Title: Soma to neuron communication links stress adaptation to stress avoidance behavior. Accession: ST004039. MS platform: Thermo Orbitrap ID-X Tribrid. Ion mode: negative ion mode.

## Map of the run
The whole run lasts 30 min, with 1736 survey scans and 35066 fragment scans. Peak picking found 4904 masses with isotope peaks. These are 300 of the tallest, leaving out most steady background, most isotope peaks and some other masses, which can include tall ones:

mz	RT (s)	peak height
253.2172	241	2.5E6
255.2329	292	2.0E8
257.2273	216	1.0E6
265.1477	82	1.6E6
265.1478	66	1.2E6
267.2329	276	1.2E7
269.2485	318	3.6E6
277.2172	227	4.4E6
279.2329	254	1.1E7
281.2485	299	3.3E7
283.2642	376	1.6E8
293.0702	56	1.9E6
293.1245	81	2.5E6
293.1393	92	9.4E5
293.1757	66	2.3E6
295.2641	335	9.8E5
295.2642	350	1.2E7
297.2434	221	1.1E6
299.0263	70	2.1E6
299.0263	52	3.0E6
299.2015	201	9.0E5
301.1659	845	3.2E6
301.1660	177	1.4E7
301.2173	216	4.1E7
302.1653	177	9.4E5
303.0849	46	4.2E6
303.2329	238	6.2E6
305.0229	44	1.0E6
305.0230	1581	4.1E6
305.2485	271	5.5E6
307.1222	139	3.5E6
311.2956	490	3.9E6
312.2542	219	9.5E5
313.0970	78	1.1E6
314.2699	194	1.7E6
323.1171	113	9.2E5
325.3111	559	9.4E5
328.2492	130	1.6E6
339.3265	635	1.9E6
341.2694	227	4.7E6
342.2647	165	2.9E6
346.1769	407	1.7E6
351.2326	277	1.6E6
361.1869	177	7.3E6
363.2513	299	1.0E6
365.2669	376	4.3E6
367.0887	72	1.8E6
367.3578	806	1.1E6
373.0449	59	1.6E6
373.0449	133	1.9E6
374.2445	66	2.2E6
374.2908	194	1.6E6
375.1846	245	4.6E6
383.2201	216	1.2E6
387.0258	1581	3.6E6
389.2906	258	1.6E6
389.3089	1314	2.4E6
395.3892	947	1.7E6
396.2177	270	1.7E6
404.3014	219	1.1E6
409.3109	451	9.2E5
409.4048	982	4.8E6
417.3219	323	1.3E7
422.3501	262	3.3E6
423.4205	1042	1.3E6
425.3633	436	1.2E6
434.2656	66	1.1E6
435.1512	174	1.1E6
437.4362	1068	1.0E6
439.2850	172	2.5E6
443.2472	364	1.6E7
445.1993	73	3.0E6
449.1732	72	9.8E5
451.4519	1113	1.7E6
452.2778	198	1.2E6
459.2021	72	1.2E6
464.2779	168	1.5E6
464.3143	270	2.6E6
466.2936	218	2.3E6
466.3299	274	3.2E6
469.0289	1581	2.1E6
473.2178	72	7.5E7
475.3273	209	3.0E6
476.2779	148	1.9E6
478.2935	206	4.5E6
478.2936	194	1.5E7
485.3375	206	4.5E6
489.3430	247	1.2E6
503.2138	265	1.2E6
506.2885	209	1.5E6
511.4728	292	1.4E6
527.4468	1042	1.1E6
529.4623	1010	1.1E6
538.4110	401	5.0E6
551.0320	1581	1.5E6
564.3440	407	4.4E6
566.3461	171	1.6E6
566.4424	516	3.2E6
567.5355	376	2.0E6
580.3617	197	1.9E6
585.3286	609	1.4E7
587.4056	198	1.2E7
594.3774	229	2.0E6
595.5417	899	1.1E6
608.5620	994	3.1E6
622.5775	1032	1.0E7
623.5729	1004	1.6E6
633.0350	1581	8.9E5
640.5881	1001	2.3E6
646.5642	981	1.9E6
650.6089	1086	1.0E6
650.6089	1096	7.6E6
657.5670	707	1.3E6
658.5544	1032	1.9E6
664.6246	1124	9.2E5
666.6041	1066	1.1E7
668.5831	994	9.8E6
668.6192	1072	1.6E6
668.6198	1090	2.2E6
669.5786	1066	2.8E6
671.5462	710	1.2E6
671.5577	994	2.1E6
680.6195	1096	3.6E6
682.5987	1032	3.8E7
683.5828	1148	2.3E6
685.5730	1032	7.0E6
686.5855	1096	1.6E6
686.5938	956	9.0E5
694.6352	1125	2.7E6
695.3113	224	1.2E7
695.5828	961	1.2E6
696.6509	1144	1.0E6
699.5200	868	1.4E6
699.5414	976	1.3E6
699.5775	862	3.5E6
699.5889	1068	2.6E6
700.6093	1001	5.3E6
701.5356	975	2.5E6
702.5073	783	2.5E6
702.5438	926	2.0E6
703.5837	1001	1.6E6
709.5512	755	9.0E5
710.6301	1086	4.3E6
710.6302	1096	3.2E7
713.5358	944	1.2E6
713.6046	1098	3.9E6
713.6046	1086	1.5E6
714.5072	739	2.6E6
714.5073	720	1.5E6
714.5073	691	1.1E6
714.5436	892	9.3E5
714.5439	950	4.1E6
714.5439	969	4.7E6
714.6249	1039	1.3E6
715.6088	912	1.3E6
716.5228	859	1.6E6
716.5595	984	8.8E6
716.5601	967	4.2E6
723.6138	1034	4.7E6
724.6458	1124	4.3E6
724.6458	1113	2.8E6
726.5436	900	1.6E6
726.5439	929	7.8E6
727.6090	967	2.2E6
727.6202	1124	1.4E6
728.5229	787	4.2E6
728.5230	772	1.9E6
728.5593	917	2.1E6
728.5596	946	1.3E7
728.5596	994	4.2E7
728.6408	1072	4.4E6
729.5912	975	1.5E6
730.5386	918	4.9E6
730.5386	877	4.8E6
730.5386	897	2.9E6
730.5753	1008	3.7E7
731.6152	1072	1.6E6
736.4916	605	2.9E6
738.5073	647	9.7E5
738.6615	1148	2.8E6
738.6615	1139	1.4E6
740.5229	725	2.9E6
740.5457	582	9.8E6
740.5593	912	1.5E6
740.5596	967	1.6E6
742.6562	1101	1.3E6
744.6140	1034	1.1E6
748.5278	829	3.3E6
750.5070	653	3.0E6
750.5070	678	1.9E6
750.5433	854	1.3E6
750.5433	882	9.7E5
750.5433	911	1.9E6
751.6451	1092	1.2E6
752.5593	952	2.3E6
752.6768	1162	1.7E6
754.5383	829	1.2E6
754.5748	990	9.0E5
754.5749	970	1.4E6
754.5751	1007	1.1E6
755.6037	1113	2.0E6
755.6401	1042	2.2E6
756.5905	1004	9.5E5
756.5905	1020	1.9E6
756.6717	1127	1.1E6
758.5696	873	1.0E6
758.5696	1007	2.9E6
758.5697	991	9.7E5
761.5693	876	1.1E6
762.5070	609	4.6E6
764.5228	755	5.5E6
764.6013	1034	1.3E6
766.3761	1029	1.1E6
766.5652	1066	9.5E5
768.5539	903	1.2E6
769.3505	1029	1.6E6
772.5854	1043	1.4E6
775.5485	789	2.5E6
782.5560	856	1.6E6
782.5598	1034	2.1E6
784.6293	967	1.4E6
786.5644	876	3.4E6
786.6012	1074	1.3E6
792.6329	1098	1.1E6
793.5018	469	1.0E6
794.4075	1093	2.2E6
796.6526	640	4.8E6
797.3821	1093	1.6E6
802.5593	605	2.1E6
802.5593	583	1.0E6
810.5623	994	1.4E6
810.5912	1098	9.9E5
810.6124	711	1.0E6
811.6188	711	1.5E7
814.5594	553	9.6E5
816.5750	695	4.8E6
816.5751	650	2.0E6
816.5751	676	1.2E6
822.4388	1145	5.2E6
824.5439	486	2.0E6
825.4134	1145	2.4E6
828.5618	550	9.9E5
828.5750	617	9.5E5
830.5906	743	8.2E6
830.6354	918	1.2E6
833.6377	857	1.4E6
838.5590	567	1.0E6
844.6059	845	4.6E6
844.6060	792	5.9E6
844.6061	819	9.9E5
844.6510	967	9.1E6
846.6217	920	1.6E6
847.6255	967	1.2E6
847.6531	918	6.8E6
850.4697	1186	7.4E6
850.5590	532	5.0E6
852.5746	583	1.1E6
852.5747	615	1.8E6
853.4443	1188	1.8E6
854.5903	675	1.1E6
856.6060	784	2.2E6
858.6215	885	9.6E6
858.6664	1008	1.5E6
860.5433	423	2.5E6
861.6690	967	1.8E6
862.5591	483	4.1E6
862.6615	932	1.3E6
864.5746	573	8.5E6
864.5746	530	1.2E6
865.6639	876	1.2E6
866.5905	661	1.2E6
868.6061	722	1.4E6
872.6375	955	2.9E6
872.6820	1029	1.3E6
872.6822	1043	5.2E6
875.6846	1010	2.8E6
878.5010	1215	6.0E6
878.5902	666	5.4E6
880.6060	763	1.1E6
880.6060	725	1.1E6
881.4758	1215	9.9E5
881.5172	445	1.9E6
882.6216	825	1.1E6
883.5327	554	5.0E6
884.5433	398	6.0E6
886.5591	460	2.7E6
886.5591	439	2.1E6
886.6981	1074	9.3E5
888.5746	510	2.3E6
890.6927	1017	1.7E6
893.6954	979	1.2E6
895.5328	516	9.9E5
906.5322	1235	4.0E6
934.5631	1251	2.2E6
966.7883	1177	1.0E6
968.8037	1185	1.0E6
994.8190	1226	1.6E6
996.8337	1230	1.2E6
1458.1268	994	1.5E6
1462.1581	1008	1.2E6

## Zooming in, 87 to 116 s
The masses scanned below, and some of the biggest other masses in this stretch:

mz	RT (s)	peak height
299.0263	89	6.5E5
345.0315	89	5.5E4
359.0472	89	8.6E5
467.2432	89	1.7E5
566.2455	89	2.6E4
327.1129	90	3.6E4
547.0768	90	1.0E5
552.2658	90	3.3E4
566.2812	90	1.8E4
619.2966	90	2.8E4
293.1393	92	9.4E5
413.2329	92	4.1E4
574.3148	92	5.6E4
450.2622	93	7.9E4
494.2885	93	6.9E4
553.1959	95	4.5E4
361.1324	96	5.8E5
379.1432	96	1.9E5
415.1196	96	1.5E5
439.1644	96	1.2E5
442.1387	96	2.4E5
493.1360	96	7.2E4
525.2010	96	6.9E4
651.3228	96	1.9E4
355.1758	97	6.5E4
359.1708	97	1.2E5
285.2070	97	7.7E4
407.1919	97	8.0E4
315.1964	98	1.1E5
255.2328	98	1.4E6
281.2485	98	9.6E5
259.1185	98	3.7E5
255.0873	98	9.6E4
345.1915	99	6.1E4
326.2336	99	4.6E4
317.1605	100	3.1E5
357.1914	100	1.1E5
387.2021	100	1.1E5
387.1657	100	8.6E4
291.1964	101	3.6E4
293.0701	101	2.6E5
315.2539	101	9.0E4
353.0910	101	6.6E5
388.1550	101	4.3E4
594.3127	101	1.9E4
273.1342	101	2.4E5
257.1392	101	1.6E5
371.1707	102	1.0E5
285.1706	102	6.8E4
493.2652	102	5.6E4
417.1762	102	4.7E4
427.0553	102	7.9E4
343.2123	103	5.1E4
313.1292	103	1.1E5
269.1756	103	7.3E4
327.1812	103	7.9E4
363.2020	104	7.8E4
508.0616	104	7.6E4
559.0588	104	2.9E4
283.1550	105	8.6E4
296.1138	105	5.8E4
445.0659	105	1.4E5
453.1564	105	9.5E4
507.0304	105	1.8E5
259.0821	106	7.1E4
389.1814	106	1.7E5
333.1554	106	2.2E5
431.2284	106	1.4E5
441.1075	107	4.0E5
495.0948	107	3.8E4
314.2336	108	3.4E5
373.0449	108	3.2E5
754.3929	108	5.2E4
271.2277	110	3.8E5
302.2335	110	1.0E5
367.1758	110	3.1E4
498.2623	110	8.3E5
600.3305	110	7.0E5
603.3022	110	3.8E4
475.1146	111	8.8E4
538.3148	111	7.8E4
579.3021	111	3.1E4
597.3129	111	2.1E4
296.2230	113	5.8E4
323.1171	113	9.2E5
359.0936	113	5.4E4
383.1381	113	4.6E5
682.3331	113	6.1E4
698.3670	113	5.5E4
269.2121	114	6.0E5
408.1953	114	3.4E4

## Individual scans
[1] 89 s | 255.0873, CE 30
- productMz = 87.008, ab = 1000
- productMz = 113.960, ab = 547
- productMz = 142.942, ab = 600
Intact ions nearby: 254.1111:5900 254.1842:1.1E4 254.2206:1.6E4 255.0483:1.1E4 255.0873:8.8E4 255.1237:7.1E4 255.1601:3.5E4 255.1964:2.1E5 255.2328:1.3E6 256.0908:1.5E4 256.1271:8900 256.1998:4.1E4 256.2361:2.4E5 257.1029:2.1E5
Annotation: Best ion formula, uncertain: C12H15O6-. The spectrum may be mixed.

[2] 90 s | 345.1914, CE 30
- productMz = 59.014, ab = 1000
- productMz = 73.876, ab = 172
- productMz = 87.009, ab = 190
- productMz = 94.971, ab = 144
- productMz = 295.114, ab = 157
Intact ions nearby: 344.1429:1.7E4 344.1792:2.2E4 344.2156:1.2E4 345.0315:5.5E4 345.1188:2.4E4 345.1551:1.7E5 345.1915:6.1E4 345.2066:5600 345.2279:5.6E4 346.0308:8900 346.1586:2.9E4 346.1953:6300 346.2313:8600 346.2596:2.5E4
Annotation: Best ion formula, uncertain: C17H29O7-. The spectrum may be mixed.
Assigned peaks:
  87.009: C3H3O3-
  59.014: C2H3O2-

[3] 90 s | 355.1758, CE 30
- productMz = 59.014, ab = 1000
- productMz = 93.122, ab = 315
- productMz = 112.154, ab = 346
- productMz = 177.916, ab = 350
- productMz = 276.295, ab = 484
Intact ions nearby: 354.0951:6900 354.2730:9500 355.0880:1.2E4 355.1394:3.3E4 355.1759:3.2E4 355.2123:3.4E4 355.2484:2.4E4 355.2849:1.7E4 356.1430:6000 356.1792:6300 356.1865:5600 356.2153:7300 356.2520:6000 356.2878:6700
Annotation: Best ion formula, uncertain: C18H27O7-. Much of the strong signal is not assigned to this ion. The spectrum may be mixed.

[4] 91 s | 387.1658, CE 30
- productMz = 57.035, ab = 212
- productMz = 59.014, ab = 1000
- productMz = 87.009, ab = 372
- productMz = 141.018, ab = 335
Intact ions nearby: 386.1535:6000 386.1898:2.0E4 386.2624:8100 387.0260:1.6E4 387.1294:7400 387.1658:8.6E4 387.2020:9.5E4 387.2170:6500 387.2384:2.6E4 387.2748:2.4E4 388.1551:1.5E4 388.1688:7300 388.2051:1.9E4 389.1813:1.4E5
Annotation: Best ion formula, uncertain: C18H27O9-. The spectrum may be mixed.
Assigned peaks:
  87.009: C3H3O3-
  59.014: C2H3O2-
  57.035: C3H5O-

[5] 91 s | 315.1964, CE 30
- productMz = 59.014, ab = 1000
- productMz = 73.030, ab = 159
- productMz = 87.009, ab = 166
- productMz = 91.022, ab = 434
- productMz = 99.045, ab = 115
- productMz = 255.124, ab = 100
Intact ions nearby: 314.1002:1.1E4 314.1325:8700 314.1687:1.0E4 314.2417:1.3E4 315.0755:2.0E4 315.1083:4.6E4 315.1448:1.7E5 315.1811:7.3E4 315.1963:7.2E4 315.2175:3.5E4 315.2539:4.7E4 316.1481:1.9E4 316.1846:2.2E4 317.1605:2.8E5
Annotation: Best ion formula, uncertain: C20H27O3-. This scan alone may not settle the call. The spectrum may be mixed.
Assigned peaks:
  99.045: C5H7O2-
  87.009: C3H3O3-
  73.030: C3H5O2-
  59.014: C2H3O2-
Ranked candidates for C20H28O3 [M-H]-:
  15-deoxy-PGJ2, CCCCCC=CC=C1C(=O)C=CC1CC=CCCCC(=O)O: 19%
  none of these: 81%

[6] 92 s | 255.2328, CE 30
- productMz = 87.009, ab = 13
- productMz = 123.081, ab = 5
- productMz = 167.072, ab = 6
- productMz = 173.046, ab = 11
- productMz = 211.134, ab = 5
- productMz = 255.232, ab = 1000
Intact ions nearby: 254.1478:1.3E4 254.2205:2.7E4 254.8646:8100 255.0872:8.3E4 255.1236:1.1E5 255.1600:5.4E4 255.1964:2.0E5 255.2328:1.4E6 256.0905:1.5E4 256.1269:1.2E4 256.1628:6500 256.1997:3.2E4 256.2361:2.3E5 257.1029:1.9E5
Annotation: Best ion formula, uncertain: C16H31O2-. This scan alone may not settle the call.

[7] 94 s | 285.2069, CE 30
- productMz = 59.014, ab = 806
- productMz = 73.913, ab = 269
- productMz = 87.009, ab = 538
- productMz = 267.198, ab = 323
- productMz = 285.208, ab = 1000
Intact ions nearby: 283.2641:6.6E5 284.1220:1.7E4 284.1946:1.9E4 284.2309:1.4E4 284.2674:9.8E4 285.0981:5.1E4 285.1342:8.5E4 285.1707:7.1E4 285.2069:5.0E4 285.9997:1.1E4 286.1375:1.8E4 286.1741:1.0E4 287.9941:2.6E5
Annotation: Ion formula C16H29O4-; adduct and structure open.
Assigned peaks:
  285.208: precursor
  87.009: C3H3O3-
  59.014: C2H3O2-

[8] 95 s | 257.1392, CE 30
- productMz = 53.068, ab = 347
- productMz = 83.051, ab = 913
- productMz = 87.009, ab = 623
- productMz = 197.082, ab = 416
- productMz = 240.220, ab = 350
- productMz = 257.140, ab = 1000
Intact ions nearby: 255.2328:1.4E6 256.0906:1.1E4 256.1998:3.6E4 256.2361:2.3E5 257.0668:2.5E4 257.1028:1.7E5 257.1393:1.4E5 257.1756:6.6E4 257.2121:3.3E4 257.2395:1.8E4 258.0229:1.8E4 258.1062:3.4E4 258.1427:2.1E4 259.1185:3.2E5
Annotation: Ion formula C13H21O5-; adduct and structure open.
Assigned peaks:
  257.140: precursor
  197.082: C10H13O4-
  87.009: C3H3O3-
  83.051: C5H7O-

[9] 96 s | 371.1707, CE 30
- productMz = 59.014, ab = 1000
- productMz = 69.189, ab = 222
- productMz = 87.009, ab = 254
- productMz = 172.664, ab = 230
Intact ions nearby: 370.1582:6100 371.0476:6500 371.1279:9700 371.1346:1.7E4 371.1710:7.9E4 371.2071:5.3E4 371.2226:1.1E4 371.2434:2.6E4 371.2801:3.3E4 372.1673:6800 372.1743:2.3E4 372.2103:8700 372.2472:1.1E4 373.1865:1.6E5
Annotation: Ion formula C18H27O8-; adduct and structure open. The spectrum may be mixed.
Assigned peaks:
  87.009: C3H3O3-
  59.014: C2H3O2-

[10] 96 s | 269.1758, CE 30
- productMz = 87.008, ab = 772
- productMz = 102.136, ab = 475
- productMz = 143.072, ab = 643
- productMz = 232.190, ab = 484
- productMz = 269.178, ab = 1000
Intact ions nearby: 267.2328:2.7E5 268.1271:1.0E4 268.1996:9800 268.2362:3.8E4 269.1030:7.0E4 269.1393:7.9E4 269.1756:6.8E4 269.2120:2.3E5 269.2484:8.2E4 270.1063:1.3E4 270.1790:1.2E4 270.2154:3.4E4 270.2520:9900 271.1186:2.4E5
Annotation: Ion formula C15H25O4-; adduct and structure open.
Assigned peaks:
  269.178: precursor
  143.072: C7H11O3-
  87.008: C3H3O3-
Ranked candidates for C15H26O4 [M-H]-:
  plakortide L, CCCC=CC1(CC)CC(CC)C(CC(=O)O)OO1: 18%
  none of these: 82%

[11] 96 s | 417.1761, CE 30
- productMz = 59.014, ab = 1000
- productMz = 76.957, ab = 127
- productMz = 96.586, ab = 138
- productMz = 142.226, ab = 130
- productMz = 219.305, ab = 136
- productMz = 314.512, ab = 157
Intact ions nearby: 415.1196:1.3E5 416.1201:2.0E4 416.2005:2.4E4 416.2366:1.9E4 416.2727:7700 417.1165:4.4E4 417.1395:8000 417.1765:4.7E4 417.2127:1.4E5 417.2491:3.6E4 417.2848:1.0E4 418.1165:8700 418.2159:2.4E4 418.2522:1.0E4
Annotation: Ion formula C19H29O10-; adduct and structure open. This scan alone may not settle the call. The spectrum may be mixed.
Assigned peaks:
  59.014: C2H3O2-

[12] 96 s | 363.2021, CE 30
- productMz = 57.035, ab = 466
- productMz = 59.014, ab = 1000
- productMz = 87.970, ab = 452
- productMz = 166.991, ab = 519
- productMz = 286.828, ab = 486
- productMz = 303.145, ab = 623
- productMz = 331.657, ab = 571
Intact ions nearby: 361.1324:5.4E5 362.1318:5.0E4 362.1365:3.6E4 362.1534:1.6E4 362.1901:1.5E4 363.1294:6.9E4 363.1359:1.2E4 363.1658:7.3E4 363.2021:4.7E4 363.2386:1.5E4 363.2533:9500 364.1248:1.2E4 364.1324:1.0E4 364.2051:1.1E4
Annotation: Best ion formula, uncertain: C17H31O8-. The spectrum may be mixed.
Assigned peaks:
  303.145: C14H23O7-
  59.014: C2H3O2-
  57.035: C3H5O-

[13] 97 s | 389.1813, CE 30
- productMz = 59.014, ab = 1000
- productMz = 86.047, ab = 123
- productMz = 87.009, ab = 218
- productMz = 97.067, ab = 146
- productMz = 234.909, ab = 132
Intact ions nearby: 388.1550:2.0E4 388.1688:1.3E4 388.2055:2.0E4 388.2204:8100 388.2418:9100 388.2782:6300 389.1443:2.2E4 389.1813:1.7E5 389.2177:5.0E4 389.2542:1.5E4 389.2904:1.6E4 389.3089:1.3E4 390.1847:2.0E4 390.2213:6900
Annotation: Ion formula C18H29O9-; adduct and structure open.
Assigned peaks:
  97.067: C6H9O-
  87.009: C3H3O3-
  59.014: C2H3O2-

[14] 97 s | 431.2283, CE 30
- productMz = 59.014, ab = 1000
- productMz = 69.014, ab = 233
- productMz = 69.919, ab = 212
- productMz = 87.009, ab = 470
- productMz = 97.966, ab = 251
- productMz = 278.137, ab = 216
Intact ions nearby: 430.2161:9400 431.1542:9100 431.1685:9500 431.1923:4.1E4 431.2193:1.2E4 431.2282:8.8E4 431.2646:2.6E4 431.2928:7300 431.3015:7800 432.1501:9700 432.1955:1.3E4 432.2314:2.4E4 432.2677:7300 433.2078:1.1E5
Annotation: Ion formula C21H35O9-; adduct and structure open. This scan alone may not settle the call. The spectrum may be mixed.
Assigned peaks:
  87.009: C3H3O3-
  59.014: C2H3O2-

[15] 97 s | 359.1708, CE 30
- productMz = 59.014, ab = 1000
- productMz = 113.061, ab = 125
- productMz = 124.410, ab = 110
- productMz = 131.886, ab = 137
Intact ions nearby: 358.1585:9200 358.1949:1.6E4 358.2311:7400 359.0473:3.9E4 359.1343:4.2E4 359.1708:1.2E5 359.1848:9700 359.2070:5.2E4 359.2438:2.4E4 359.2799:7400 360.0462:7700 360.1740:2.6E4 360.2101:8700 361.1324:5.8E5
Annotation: Best ion formula, uncertain: C17H27O8-. The spectrum may be mixed.
Assigned peaks:
  113.061: C6H9O2-
  59.014: C2H3O2-

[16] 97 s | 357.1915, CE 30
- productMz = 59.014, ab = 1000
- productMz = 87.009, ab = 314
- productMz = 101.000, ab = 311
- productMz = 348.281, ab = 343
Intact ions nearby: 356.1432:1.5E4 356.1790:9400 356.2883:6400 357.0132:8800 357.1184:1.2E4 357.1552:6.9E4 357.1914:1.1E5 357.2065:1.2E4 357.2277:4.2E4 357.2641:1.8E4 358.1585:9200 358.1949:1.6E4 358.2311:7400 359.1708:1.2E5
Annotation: Ion formula C18H29O7-; adduct and structure open.
Assigned peaks:
  87.009: C3H3O3-
  59.014: C2H3O2-

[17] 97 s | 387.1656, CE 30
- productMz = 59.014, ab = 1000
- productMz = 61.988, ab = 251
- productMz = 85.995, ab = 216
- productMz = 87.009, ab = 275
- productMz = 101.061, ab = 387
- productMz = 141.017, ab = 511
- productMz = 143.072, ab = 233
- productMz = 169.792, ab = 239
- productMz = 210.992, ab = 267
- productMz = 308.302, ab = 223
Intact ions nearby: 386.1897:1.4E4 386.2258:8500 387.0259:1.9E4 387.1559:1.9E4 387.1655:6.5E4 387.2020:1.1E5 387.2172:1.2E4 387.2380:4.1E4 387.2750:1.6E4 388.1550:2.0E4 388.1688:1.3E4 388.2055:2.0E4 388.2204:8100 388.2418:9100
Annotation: Best ion formula, uncertain: C18H27O9-. The spectrum may be mixed.
Assigned peaks:
  143.072: C7H11O3-
  101.061: C5H9O2-
  87.009: C3H3O3-
  59.014: C2H3O2-

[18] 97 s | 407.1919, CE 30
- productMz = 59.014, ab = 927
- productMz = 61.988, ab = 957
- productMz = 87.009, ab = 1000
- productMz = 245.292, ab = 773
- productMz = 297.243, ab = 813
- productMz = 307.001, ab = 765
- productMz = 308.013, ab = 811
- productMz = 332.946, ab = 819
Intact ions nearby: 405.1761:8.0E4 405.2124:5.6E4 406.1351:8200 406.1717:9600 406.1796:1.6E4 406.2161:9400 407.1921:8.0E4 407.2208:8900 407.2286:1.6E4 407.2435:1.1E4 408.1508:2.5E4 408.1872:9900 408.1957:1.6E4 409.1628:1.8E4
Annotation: Best ion formula, uncertain: C18H31O10-. Much of the strong signal is not assigned to this ion.

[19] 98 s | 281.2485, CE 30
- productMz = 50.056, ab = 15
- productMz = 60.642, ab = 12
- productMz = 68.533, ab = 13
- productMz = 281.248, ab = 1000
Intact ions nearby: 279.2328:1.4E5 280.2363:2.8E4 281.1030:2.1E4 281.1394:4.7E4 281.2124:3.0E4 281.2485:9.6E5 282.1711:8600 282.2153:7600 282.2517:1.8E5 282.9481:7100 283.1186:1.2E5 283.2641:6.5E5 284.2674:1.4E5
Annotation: Best ion formula, uncertain: C18H33O2-. This scan alone may not settle the call.

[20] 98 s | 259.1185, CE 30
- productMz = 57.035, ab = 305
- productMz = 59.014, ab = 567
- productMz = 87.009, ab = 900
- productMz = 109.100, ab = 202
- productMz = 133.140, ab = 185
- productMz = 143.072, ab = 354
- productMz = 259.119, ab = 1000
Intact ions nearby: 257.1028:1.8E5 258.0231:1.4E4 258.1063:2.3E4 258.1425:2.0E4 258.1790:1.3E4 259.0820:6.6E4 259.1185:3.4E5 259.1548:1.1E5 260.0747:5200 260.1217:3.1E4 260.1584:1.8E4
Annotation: Ion formula C12H19O6-; adduct and structure open.
Assigned peaks:
  259.119: precursor
  143.072: C7H11O3-
  87.009: C3H3O3-
  59.014: C2H3O2-
  57.035: C3H5O-

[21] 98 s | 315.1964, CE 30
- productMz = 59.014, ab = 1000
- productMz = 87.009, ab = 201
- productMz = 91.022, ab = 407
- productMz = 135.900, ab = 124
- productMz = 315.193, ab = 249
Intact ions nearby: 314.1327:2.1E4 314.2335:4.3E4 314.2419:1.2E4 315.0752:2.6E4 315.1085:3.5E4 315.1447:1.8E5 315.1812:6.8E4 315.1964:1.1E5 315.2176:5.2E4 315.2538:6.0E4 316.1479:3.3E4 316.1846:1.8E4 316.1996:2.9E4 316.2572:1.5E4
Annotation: Best ion formula, uncertain: C20H27O3-. This scan alone may not settle the call. The spectrum may be mixed.
Assigned peaks:
  315.193: precursor
  87.009: C3H3O3-
  59.014: C2H3O2-
Ranked candidates for C20H28O3 [M-H]-:
  15-deoxy-PGJ2, CCCCCC=CC=C1C(=O)C=CC1CC=CCCCC(=O)O: 19%
  none of these: 81%

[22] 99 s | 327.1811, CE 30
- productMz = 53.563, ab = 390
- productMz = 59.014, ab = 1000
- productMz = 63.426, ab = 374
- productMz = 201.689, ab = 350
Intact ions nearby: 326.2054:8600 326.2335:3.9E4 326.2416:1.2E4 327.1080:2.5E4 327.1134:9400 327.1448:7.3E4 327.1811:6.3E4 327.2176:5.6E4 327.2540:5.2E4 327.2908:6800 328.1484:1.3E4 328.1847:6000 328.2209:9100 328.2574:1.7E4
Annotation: Ion formula C17H27O6-; adduct and structure open. This scan alone may not settle the call. The spectrum may be mixed.

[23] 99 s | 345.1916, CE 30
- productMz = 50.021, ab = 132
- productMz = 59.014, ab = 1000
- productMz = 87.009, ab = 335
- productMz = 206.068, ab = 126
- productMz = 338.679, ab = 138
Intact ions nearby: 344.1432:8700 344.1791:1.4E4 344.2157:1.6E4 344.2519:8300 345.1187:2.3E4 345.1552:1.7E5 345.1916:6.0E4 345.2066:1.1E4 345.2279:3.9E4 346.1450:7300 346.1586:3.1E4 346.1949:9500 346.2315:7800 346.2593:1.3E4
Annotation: Best ion formula, uncertain: C17H29O7-. The spectrum may be mixed.
Assigned peaks:
  87.009: C3H3O3-
  59.014: C2H3O2-

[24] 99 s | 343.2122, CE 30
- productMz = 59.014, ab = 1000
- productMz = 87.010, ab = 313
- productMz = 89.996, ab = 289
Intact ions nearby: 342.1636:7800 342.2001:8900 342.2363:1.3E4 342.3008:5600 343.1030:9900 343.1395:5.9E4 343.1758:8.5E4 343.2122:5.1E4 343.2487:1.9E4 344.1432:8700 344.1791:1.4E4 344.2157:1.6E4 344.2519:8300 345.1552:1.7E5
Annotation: Ion formula C18H31O6-; adduct and structure open.
Assigned peaks:
  87.010: C3H3O3-
  59.014: C2H3O2-

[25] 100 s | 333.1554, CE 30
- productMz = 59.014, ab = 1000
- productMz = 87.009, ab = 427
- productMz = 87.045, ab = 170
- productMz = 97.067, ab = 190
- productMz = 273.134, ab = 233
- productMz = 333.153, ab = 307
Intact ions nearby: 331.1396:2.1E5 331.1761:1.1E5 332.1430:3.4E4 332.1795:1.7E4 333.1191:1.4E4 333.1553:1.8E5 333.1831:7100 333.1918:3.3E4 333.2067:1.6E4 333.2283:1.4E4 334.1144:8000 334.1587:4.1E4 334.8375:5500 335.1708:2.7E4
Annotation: Ion formula C15H25O8-; adduct and structure open.
Assigned peaks:
  333.153: precursor
  273.134: C13H21O6-
  97.067: C6H9O-
  87.045: C4H7O2-
  87.009: C3H3O3-
  59.014: C2H3O2-

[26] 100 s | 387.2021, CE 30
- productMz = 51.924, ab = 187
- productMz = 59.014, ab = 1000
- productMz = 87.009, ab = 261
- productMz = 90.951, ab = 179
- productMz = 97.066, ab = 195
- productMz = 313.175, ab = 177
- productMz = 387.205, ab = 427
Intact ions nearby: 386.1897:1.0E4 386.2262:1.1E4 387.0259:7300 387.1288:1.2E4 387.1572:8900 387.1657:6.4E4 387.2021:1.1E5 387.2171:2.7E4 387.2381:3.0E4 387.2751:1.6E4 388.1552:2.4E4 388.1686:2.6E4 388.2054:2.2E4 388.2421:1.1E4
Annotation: Ion formula C19H31O8-; adduct and structure open.
Assigned peaks:
  387.205: precursor
  97.066: C6H9O-
  87.009: C3H3O3-
  59.014: C2H3O2-

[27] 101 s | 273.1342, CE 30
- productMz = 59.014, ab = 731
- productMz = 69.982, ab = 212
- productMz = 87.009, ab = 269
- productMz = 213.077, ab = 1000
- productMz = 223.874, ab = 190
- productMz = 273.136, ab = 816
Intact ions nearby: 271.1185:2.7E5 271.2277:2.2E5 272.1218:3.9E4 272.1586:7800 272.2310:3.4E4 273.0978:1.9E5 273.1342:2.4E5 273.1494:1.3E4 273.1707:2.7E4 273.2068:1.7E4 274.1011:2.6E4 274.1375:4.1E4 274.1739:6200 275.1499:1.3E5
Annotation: Ion formula C13H21O6-; adduct and structure open.
Assigned peaks:
  273.136: precursor
  213.077: C10H13O5-
  87.009: C3H3O3-
  59.014: C2H3O2-

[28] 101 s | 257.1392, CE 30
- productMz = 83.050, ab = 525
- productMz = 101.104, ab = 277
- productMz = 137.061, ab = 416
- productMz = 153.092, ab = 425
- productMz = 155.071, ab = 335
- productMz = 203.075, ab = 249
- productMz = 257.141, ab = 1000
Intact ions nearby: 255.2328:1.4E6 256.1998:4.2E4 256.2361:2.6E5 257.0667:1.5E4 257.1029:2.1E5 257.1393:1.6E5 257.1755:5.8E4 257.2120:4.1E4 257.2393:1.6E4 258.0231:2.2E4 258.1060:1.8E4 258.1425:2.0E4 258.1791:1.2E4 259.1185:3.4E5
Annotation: Ion formula C13H21O5-; adduct and structure open.
Assigned peaks:
  257.141: precursor
  155.071: C8H11O3-
  153.092: C9H13O2-
  137.061: C8H9O2-
  83.050: C5H7O-

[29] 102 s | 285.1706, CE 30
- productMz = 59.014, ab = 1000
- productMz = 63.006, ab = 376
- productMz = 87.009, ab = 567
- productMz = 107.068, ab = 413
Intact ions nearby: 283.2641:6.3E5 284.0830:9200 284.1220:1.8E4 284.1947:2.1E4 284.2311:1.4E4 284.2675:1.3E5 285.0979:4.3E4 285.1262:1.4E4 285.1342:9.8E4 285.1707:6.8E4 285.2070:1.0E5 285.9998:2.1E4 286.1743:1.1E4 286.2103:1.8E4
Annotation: Ion formula C15H25O5-; adduct and structure open.
Assigned peaks:
  87.009: C3H3O3-
  59.014: C2H3O2-

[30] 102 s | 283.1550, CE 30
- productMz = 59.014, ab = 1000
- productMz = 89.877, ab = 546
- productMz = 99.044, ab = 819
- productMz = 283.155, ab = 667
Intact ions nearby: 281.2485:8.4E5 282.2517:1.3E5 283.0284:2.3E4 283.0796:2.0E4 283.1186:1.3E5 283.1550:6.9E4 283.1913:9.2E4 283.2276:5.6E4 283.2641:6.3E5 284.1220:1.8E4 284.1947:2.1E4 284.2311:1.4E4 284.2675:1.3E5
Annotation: Ion formula C15H23O5-; adduct and structure open.
Assigned peaks:
  283.155: precursor
  99.044: C5H7O2-
  59.014: C2H3O2-

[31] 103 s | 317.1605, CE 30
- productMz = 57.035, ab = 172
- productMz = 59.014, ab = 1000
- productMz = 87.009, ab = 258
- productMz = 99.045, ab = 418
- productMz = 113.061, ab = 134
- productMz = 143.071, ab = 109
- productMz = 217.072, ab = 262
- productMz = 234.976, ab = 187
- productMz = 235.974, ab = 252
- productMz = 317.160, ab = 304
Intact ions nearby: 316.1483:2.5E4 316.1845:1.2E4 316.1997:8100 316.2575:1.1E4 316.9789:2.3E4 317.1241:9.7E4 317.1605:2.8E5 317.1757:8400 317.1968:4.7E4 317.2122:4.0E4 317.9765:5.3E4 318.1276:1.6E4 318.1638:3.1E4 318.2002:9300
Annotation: Best ion formula, uncertain: C15H25O7-.
Assigned peaks:
  317.160: precursor
  217.072: C9H13O6-
  143.071: C7H11O3-
  113.061: C6H9O2-
  99.045: C5H7O2-
  87.009: C3H3O3-
  59.014: C2H3O2-
  57.035: C3H5O-

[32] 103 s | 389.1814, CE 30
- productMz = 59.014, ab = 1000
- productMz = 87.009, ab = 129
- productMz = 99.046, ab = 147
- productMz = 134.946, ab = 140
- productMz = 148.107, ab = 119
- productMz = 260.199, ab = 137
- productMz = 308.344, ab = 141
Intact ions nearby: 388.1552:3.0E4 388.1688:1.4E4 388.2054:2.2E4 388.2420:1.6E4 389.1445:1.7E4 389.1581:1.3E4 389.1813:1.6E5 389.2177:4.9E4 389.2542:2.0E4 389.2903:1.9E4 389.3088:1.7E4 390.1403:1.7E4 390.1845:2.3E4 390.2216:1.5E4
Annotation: Ion formula C18H29O9-; adduct and structure open.
Assigned peaks:
  99.046: C5H7O2-
  87.009: C3H3O3-
  59.014: C2H3O2-

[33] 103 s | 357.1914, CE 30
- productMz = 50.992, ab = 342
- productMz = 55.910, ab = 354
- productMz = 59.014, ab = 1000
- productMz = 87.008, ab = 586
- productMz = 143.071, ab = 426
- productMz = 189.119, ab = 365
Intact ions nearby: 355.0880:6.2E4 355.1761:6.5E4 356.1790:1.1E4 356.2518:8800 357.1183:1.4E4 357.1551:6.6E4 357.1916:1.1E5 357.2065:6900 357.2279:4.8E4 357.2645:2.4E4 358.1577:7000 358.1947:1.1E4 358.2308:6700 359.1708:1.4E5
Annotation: Ion formula C18H29O7-; adduct and structure open.
Assigned peaks:
  143.071: C7H11O3-
  87.008: C3H3O3-
  59.014: C2H3O2-

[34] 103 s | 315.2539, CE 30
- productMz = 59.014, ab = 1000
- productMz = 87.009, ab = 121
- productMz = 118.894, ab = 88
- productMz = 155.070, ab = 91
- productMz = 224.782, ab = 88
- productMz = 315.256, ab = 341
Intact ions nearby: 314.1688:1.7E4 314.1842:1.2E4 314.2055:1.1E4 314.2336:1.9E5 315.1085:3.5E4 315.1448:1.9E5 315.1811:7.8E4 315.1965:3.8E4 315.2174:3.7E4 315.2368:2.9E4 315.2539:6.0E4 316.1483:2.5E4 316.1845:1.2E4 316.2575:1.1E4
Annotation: Ion formula C18H35O4-; adduct and structure open.
Assigned peaks:
  315.256: precursor
  87.009: C3H3O3-
  59.014: C2H3O2-

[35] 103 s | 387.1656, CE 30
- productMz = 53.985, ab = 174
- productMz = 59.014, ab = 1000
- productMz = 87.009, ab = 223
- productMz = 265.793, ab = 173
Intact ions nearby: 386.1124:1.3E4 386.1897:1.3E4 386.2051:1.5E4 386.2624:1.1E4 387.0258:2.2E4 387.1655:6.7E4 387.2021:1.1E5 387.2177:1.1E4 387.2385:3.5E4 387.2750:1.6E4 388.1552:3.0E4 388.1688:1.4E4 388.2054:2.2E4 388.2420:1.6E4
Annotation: Ion formula C18H27O9-; adduct and structure open.
Assigned peaks:
  87.009: C3H3O3-
  59.014: C2H3O2-

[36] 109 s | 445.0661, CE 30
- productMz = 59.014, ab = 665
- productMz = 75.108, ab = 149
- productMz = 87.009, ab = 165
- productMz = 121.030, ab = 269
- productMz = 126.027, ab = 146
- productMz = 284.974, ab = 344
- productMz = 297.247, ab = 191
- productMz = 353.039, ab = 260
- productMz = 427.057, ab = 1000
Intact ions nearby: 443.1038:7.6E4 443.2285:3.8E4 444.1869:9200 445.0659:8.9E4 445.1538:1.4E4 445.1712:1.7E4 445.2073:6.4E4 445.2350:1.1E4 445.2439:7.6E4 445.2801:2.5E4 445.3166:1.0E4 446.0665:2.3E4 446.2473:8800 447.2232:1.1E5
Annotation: Likely metal adduct ion. The spectrum may be mixed.

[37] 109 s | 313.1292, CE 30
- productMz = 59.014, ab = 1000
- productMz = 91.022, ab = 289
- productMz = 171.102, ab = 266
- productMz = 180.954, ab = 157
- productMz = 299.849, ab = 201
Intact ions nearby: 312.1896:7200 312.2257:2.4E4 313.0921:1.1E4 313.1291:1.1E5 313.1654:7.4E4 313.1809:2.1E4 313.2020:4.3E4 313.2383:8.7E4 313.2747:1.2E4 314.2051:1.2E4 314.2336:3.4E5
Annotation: Best ion formula, uncertain: C15H21O7-. The spectrum may be mixed.
Assigned peaks:
  171.102: C9H15O3-
  59.014: C2H3O2-

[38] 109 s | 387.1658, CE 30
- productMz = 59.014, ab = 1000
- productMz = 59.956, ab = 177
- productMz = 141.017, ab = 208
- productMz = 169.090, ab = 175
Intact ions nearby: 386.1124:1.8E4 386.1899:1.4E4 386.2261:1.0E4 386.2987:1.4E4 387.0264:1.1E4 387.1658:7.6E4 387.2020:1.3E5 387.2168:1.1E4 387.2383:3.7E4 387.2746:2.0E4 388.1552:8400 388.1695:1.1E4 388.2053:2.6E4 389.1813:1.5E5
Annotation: Best ion formula, uncertain: C18H27O9-. The spectrum may be mixed.
Assigned peaks:
  59.014: C2H3O2-

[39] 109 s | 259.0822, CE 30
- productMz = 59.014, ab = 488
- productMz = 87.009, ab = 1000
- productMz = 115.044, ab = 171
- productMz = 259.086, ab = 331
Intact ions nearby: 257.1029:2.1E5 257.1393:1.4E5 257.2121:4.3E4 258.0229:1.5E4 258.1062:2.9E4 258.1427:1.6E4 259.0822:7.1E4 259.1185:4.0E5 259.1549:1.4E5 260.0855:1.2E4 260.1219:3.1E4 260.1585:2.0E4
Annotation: Best ion formula, uncertain: C11H15O7-. The spectrum may be mixed.
Assigned peaks:
  87.009: C3H3O3-
  59.014: C2H3O2-

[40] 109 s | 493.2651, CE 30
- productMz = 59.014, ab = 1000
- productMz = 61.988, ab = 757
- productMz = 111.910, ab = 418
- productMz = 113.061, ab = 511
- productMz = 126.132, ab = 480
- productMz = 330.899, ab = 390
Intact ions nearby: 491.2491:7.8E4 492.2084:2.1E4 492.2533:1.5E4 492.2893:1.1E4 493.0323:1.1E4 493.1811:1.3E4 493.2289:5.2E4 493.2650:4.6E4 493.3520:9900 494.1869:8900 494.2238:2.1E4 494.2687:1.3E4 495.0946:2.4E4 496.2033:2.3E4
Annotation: Best ion formula, uncertain: C23H41O11-. This ion alone may not settle the call. The spectrum may be mixed.

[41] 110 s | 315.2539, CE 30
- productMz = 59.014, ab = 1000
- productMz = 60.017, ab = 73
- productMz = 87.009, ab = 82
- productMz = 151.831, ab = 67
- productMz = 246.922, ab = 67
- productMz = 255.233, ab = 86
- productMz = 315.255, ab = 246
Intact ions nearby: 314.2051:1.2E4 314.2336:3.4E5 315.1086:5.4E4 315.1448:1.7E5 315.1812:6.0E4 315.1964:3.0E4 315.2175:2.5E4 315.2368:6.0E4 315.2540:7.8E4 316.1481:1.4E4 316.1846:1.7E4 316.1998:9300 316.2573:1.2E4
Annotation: Ion formula C18H35O4-; adduct and structure open.
Assigned peaks:
  315.255: precursor
  255.233: C16H31O2-
  87.009: C3H3O3-
  59.014: C2H3O2-

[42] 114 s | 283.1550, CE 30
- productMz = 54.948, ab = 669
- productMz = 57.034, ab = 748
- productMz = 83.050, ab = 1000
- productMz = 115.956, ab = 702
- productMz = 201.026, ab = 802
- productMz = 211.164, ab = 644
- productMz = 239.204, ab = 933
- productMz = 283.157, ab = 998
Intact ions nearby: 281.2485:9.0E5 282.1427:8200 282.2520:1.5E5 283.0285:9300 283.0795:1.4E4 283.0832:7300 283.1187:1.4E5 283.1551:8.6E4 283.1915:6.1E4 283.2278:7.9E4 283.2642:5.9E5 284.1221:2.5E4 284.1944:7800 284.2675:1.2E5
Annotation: Best ion formula, uncertain: C15H23O5-. The spectrum may be mixed.

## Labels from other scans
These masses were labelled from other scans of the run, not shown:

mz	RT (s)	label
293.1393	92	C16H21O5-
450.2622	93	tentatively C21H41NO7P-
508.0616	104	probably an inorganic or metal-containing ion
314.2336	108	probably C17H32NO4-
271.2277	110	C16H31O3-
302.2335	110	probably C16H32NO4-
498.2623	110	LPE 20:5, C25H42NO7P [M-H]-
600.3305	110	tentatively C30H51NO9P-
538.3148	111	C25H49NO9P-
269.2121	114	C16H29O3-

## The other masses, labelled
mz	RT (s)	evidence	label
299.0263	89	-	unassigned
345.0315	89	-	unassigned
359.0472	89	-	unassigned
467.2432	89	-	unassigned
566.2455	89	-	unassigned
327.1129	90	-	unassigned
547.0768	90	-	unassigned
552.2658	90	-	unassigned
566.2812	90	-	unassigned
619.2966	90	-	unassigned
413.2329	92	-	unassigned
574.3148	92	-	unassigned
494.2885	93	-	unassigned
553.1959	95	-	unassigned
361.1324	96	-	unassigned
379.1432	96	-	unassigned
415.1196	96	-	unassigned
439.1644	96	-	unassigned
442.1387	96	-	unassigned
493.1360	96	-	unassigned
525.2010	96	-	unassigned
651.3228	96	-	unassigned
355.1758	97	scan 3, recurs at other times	tentatively C18H27O7- (the spectrum may be mixed) (perhaps background, or a peak's tail)
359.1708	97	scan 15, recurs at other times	tentatively C17H27O8- (the spectrum may be mixed) (perhaps background, or a peak's tail)
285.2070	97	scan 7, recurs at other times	C16H29O4- (perhaps background, or a peak's tail)
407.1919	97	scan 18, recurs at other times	tentatively C18H31O10- (the spectrum may be mixed) (perhaps background, or a peak's tail)
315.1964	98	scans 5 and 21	tentatively C20H27O3- (the spectrum may be mixed)
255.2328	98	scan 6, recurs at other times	tentatively C16H31O2- (perhaps background, or a peak's tail)
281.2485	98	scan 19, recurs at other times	tentatively C18H33O2- (perhaps background, or a peak's tail)
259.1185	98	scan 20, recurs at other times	C12H19O6- (perhaps background, or a peak's tail)
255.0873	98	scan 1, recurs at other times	tentatively C12H15O6- (the spectrum may be mixed) (perhaps background, or a peak's tail)
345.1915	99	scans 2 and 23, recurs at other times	tentatively C17H29O7- (the spectrum may be mixed) (perhaps background, or a peak's tail)
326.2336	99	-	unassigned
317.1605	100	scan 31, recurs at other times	tentatively C15H25O7- (perhaps background, or a peak's tail)
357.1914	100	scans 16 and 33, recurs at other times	C18H29O7- (perhaps background, or a peak's tail)
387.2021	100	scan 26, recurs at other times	C19H31O8- (perhaps background, or a peak's tail)
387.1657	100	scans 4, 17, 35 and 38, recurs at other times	tentatively C18H27O9- (the spectrum may be mixed) (perhaps background, or a peak's tail)
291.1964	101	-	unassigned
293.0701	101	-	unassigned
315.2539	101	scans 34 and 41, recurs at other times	C18H35O4- (perhaps background, or a peak's tail)
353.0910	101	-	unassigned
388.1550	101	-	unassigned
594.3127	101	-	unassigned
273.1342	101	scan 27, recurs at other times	C13H21O6- (perhaps background, or a peak's tail)
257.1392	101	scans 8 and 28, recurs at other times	C13H21O5- (perhaps background, or a peak's tail)
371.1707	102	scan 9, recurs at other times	C18H27O8- (the spectrum may be mixed) (perhaps background, or a peak's tail)
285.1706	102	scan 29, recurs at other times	C15H25O5- (perhaps background, or a peak's tail)
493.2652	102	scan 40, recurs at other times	tentatively C23H41O11- (the spectrum may be mixed) (perhaps background, or a peak's tail)
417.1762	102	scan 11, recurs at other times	probably C19H29O10- (the spectrum may be mixed) (perhaps background, or a peak's tail)
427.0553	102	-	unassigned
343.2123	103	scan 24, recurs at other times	C18H31O6- (perhaps background, or a peak's tail)
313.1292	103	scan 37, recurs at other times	tentatively C15H21O7- (the spectrum may be mixed) (perhaps background, or a peak's tail)
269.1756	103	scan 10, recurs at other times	C15H25O4- (perhaps background, or a peak's tail)
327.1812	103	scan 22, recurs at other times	probably C17H27O6- (the spectrum may be mixed) (perhaps background, or a peak's tail)
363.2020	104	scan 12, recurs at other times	tentatively C17H31O8- (the spectrum may be mixed) (perhaps background, or a peak's tail)
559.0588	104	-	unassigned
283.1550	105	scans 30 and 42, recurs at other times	C15H23O5- (perhaps background, or a peak's tail)
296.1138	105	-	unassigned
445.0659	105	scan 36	probably a metal adduct ion
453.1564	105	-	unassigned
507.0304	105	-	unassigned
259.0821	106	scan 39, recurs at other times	tentatively C11H15O7- (the spectrum may be mixed) (perhaps background, or a peak's tail)
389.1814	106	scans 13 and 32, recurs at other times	C18H29O9- (perhaps background, or a peak's tail)
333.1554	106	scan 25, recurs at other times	C15H25O8- (perhaps background, or a peak's tail)
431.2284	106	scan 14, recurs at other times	probably C21H35O9- (the spectrum may be mixed) (perhaps background, or a peak's tail)
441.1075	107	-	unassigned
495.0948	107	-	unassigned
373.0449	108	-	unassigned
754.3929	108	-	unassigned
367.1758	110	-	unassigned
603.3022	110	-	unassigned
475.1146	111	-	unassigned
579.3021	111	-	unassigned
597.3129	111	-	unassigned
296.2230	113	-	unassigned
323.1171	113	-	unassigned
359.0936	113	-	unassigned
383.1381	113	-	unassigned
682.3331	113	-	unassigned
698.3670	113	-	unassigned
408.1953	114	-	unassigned